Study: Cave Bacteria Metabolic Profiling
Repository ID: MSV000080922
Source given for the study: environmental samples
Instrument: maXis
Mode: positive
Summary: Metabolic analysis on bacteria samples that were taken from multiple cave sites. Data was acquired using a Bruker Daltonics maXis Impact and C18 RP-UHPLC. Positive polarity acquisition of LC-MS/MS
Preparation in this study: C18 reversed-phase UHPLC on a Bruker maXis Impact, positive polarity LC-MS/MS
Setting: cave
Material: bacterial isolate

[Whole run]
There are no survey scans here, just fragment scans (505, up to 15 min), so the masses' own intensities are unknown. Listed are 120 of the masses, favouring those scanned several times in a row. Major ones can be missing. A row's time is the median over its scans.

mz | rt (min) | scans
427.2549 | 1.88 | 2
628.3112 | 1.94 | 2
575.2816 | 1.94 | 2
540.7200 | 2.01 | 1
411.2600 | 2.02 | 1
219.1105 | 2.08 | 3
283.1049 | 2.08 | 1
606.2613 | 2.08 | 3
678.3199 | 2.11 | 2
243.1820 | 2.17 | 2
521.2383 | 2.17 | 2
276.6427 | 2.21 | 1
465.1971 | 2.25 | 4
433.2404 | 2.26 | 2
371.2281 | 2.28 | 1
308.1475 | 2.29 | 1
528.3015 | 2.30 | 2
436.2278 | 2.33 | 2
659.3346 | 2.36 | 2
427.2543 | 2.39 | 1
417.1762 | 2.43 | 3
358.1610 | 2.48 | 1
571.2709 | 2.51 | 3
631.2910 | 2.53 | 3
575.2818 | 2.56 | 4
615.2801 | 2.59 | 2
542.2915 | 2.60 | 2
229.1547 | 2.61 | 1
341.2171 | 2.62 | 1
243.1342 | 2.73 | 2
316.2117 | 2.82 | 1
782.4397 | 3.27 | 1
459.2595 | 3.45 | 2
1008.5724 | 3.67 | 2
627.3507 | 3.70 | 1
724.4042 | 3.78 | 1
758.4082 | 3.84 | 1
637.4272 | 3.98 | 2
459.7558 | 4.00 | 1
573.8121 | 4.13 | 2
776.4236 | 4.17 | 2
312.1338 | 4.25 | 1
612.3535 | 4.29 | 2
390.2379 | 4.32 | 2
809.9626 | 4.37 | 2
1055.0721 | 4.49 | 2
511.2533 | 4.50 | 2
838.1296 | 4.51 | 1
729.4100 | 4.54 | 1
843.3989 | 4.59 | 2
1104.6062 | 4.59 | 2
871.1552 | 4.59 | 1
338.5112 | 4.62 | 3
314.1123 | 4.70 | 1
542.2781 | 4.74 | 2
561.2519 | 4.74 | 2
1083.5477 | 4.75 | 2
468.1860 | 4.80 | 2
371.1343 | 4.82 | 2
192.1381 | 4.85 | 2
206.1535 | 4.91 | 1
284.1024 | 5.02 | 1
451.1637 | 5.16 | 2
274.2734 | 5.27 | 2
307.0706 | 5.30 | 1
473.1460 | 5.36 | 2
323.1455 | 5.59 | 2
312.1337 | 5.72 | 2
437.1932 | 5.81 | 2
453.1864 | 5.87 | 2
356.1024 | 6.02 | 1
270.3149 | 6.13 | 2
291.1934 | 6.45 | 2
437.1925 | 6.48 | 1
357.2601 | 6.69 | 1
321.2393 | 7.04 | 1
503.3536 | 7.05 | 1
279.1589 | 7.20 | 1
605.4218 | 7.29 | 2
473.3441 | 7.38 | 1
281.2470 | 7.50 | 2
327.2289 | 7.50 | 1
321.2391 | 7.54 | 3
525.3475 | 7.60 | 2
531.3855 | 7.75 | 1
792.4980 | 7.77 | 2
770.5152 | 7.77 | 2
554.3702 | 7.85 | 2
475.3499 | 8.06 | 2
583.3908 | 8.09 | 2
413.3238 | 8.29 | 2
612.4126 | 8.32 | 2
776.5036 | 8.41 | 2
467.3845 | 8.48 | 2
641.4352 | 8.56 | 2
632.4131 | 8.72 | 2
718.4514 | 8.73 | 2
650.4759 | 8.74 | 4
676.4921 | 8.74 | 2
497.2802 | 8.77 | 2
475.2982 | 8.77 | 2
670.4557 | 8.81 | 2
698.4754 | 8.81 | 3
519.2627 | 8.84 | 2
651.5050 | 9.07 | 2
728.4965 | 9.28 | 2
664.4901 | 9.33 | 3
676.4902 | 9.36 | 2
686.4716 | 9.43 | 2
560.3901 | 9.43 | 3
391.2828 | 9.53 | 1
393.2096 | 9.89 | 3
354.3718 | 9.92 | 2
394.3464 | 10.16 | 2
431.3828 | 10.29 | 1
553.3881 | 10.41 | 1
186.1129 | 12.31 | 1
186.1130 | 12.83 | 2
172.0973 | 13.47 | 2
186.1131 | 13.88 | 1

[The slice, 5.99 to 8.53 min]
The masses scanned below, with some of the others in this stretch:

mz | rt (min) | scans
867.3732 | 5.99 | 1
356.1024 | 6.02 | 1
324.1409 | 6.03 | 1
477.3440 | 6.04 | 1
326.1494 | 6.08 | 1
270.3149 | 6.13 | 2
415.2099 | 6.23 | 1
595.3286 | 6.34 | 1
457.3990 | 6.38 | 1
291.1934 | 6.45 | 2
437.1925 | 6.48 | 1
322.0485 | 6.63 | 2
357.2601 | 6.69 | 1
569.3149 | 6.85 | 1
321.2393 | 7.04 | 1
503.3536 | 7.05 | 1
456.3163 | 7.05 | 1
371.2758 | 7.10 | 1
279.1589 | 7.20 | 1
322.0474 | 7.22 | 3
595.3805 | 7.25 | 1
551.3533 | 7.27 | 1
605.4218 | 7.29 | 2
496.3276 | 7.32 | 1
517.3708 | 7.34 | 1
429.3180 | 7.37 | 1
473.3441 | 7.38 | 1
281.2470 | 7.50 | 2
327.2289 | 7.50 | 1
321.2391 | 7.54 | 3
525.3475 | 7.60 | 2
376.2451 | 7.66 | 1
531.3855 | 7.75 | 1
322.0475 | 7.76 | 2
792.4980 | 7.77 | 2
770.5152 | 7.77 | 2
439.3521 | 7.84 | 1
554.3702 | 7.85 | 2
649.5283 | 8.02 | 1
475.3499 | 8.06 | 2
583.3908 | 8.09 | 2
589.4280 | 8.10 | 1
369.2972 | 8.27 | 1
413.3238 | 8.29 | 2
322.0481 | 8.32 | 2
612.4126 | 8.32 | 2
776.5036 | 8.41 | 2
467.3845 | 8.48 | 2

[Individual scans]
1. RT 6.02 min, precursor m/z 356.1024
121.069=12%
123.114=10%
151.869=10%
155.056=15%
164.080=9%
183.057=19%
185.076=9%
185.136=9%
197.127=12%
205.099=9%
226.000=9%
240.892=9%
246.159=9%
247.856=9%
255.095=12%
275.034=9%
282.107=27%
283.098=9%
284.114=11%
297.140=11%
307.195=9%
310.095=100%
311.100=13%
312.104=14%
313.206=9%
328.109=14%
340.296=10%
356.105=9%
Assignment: Ion formula C21H14N3O3+; adduct and structure open. A better scan would help confirm this.

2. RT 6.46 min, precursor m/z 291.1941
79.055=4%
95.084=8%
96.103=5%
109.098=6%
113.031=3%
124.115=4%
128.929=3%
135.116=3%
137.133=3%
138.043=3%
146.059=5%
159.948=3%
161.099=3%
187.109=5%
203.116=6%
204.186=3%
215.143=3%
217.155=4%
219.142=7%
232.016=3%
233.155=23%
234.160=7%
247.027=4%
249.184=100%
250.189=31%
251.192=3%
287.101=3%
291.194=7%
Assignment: Tentative composition C18H27O3+.
Peak assignments: 79.055 C6H7+; 95.084 C7H11+ (loss of C11H16O3); 233.155 C15H21O2+ (loss of C3H6O); 249.184 C16H25O2+ (loss of C2H2O); 291.194 C18H27O3+ precursor

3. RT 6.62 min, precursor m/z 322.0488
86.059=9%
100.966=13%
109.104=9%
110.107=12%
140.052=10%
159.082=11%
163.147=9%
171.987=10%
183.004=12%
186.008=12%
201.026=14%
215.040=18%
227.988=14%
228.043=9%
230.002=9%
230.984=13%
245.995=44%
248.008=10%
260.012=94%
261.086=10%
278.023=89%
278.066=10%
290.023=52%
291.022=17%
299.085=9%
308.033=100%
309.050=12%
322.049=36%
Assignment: Tentative formulas, best first: C13H12N3O5S+, score 0.55. If right, neutral C13H11N3O5S, [M+H]+. Assuming C13H12N3O5S+: assigned product ions: 308.033 C12H10N3O5S+, 290.023 C12H8N3O4S+, 278.023 C11H8N3O4S+, 260.012 C11H6N3O3S+, 159.082 C11H11O+. Neutral losses: CH4O to 290.023, C3H9NO2 to 230.984.

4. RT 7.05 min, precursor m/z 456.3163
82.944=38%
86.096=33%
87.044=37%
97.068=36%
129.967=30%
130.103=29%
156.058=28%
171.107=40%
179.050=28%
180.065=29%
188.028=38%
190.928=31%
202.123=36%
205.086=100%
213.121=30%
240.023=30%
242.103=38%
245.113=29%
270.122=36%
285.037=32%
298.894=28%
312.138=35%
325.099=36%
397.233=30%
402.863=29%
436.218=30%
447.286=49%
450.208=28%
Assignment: Low-mass fragments fit 87.044 C4H7O2+, 86.096 C5H12N+. Possible markers: 86.096 (leucine or isoleucine immonium).

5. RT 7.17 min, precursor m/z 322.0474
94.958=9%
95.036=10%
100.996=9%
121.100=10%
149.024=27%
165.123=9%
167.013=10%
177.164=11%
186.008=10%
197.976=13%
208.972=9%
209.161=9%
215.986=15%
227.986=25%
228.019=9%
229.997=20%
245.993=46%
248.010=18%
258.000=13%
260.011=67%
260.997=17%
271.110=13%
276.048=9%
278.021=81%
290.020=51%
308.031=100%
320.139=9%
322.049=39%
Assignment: Tentative formulas, best first: C15H13ClNO5+, score 0.08. Neutral losses: CH4O to 290.020.

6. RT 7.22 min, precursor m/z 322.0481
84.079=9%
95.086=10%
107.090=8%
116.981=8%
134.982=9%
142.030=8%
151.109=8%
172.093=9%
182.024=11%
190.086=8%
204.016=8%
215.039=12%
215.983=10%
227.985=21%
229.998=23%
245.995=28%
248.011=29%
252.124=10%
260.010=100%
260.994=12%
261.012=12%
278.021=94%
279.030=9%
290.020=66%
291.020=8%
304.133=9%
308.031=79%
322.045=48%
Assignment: Tentative formulas, best first: C15H13ClNO5+, score 0.08. Neutral losses: CH4O to 290.020. Low-mass fragments fit 95.086 C7H11+, 84.079 C5H10N+.

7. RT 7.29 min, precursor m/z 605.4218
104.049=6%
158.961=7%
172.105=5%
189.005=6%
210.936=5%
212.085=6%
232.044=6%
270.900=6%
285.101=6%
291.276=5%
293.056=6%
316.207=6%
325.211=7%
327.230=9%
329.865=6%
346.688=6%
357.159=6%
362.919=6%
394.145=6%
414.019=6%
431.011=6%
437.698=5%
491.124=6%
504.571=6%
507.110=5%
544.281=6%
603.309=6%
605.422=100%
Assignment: Tentative composition C30H62NaO10+. Another ion of the same compound would help confirm this.

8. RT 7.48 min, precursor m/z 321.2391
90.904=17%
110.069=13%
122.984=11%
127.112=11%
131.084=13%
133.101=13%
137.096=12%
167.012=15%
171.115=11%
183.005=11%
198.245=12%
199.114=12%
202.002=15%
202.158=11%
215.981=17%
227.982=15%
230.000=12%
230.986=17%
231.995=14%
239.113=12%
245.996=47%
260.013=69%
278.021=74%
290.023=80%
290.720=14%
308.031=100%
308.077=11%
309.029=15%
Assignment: Tentative composition C20H33O3+. A better scan would help confirm this. Some main peaks are unassigned, so the spectrum may be mixed.

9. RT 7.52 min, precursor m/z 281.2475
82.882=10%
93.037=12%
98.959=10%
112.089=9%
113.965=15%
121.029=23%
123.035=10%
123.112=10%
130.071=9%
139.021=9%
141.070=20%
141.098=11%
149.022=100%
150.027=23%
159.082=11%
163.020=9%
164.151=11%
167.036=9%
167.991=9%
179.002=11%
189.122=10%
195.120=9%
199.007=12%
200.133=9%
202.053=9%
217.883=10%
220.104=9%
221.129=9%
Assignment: Tentative composition C18H33O2+. A better scan would help confirm this. Some main peaks are unassigned, so the spectrum may be mixed.

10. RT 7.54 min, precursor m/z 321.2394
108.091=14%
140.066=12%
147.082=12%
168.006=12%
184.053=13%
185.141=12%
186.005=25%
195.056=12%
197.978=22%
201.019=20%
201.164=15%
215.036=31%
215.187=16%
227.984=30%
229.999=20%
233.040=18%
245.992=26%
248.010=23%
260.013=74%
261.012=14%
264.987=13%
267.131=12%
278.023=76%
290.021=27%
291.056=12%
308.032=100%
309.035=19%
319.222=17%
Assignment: Tentative composition C20H33O3+. A better scan would help confirm this. Some main peaks are unassigned, so the spectrum may be mixed.

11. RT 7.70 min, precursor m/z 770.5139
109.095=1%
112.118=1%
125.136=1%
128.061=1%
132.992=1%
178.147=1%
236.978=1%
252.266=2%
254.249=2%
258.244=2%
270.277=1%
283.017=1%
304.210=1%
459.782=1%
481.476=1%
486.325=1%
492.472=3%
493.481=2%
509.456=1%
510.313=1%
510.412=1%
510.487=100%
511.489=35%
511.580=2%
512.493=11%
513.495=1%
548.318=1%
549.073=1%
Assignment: Probably PI-Cer 32:0;O3, C38H76NO12P, as [M+H]+.
Peak assignments: 510.487 C32H64NO3+

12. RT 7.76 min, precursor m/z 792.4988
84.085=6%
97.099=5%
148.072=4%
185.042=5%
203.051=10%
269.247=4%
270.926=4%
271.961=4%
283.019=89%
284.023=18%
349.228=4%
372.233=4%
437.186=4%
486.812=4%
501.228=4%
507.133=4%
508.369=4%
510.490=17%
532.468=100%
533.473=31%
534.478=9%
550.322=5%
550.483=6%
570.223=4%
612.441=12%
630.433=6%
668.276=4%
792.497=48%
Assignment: Comes out with scan 11, and together they fit one molecule, C38H76NO12P, as [M+H]+ there and [M+Na]+ here. Probably PI-Cer 32:0;O3, C38H76NO12P, as [M+Na]+.
Peak assignments: 148.072 C7H11NNaO+; 269.247 C17H33O2+; 510.490 C32H64NO3+; 792.497 C38H76NNaO12P+ precursor

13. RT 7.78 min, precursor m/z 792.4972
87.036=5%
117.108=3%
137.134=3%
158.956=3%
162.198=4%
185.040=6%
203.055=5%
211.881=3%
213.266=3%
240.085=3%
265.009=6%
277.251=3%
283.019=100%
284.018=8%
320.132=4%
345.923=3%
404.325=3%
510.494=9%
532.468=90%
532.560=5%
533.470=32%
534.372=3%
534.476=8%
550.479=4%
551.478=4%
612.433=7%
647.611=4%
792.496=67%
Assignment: Appears at about the same time as scan 11, and the two masses fit one molecule, C38H76NO12P, as [M+H]+ there and [M+Na]+ here. Probably PI-Cer 32:0;O3, C38H76NO12P, as [M+Na]+.

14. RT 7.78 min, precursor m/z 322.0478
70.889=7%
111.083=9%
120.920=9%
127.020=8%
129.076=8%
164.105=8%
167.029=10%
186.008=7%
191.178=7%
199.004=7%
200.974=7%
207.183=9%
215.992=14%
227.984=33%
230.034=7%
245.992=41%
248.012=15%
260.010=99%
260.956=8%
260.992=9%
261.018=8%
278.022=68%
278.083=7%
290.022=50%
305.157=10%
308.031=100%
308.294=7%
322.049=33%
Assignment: Neutral losses: CH4O to 290.022.

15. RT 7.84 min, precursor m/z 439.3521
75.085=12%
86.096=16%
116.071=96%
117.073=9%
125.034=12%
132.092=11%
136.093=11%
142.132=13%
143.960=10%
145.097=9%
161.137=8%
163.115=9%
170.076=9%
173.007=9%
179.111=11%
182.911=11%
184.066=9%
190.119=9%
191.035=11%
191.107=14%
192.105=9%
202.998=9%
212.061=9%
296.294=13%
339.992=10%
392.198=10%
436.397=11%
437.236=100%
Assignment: Low-mass fragments fit 116.071 C5H10NO2+, 86.096 C5H12N+. Possible markers: 86.096 (leucine or isoleucine immonium).

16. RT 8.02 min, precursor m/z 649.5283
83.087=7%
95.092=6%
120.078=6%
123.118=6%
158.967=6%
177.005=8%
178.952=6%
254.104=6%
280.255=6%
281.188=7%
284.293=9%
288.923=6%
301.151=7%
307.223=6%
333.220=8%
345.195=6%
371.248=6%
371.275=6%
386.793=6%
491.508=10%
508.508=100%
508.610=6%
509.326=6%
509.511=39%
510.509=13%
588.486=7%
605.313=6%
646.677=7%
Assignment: Tentatively the lipid PE-Cer 33:0;O2 (C35H73N2O6P, [M+H]+).
Peak assignments: 83.087 C6H11+; 123.118 C9H15+; 177.005 C4H6N2O4P+; 284.293 C18H38NO+; 301.151 C10H26N2O6P+; 508.508 C33H66NO2+ (loss of C2H8NO4P)

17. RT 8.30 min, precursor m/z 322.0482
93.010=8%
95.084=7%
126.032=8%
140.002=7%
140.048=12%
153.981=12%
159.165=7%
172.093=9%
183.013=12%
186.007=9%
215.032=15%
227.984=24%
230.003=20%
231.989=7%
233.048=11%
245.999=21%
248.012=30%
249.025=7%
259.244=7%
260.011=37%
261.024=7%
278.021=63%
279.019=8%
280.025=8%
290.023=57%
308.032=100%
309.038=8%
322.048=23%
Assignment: Tentative formulas, best first: C13H12N3O5S+, score 0.45. Neutral losses: CH4O to 290.023.

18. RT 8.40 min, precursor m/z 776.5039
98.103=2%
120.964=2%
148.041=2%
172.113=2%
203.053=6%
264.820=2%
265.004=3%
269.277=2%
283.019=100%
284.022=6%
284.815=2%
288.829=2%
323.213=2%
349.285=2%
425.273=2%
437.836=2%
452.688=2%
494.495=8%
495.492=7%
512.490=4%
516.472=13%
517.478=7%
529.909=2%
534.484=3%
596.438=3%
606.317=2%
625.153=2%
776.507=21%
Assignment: Tentatively the lipid PI-Cer 32:0;O2 (C38H76NO11P, [M+Na]+).
Peak assignments: 494.495 C32H64NO2+; 776.507 C38H76NNaO11P+ precursor

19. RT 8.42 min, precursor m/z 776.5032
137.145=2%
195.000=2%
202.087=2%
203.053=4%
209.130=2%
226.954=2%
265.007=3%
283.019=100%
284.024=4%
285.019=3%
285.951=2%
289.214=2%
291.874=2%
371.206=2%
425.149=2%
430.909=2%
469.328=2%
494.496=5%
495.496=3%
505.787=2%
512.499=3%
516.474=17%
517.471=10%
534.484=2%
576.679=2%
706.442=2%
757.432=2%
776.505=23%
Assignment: Tentatively the lipid PI-Cer 32:0;O2 (C38H76NO11P, [M+Na]+).
Peak assignments: 494.496 C32H64NO2+; 776.505 C38H76NNaO11P+ precursor

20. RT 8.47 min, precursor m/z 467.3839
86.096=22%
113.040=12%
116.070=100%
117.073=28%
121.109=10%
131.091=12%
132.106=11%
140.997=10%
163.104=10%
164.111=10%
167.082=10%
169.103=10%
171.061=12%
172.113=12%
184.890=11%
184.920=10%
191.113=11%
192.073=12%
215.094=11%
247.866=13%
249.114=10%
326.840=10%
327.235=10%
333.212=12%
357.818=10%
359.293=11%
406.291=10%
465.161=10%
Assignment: Low-mass fragments fit 116.070 C5H10NO2+, 86.096 C5H12N+. Possible markers: 86.096 (leucine or isoleucine immonium).

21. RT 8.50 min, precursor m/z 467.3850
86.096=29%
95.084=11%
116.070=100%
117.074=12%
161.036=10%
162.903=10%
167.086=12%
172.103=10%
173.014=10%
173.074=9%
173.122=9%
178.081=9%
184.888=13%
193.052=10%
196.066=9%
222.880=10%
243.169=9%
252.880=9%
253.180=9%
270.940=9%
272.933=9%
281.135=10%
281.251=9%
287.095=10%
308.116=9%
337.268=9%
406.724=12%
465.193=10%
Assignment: Tentative composition C27H51N2O4+.
Peak assignments: 86.096 C5H12N+; 95.084 C7H11+; 116.070 C5H10NO2+; 167.086 C13H11+; 243.169 C12H23N2O3+; 253.180 C15H25O3+

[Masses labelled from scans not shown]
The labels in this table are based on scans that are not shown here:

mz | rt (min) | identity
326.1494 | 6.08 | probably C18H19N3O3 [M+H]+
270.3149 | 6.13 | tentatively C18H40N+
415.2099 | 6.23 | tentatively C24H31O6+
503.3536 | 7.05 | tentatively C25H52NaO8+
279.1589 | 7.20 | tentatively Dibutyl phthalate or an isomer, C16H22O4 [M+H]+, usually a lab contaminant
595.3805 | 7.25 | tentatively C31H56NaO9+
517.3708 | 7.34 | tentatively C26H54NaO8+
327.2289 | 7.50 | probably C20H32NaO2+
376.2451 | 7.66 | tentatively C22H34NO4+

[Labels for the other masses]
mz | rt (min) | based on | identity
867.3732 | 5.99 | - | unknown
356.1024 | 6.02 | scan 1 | probably C21H14N3O3+
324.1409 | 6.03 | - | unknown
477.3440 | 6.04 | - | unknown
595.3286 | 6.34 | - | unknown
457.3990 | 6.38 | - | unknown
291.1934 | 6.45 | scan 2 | tentatively C18H27O3+
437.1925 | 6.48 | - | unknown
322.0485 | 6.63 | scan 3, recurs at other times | unknown (perhaps background, or a peak's tail)
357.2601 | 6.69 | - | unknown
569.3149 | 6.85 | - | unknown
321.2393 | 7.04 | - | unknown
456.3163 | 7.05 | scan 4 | unknown
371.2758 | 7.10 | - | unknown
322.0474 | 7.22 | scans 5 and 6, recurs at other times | unknown (perhaps background, or a peak's tail)
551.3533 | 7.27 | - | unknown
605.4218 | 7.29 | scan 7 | tentatively C30H62NaO10+
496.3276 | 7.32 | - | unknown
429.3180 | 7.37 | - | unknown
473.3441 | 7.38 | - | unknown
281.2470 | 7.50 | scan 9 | tentatively C18H33O2+ (the spectrum may be mixed)
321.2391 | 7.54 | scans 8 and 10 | tentatively C20H33O3+ (the spectrum may be mixed)
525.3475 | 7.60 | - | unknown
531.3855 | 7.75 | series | probably an ethoxylated polymer, in a series with steps of C2H4O
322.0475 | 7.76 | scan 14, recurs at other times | unknown (perhaps background, or a peak's tail)
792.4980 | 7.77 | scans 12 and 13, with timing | probably [M+Na]+ of the molecule that gives 770.5152 (likely PI-Cer 32:0;O3)
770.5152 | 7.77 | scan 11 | likely PI-Cer 32:0;O3, C38H76NO12P [M+H]+
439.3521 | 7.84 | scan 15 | unknown
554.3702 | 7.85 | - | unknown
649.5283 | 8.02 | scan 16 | tentatively PE-Cer 33:0;O2, C35H73N2O6P [M+H]+
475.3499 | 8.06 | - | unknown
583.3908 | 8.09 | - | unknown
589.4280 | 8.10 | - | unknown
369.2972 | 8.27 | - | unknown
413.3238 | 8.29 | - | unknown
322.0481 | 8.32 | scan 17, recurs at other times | unknown (perhaps background, or a peak's tail)
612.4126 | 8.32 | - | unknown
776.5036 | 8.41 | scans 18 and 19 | tentatively PI-Cer 32:0;O2, C38H76NO11P [M+Na]+
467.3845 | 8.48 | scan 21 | tentatively C27H51N2O4+

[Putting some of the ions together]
- At 7.77 min, 2 masses probably come from one molecule, likely PI-Cer 32:0;O3 (C38H76NO12P): 770.5152 [M+H]+ and 792.4980 [M+Na]+.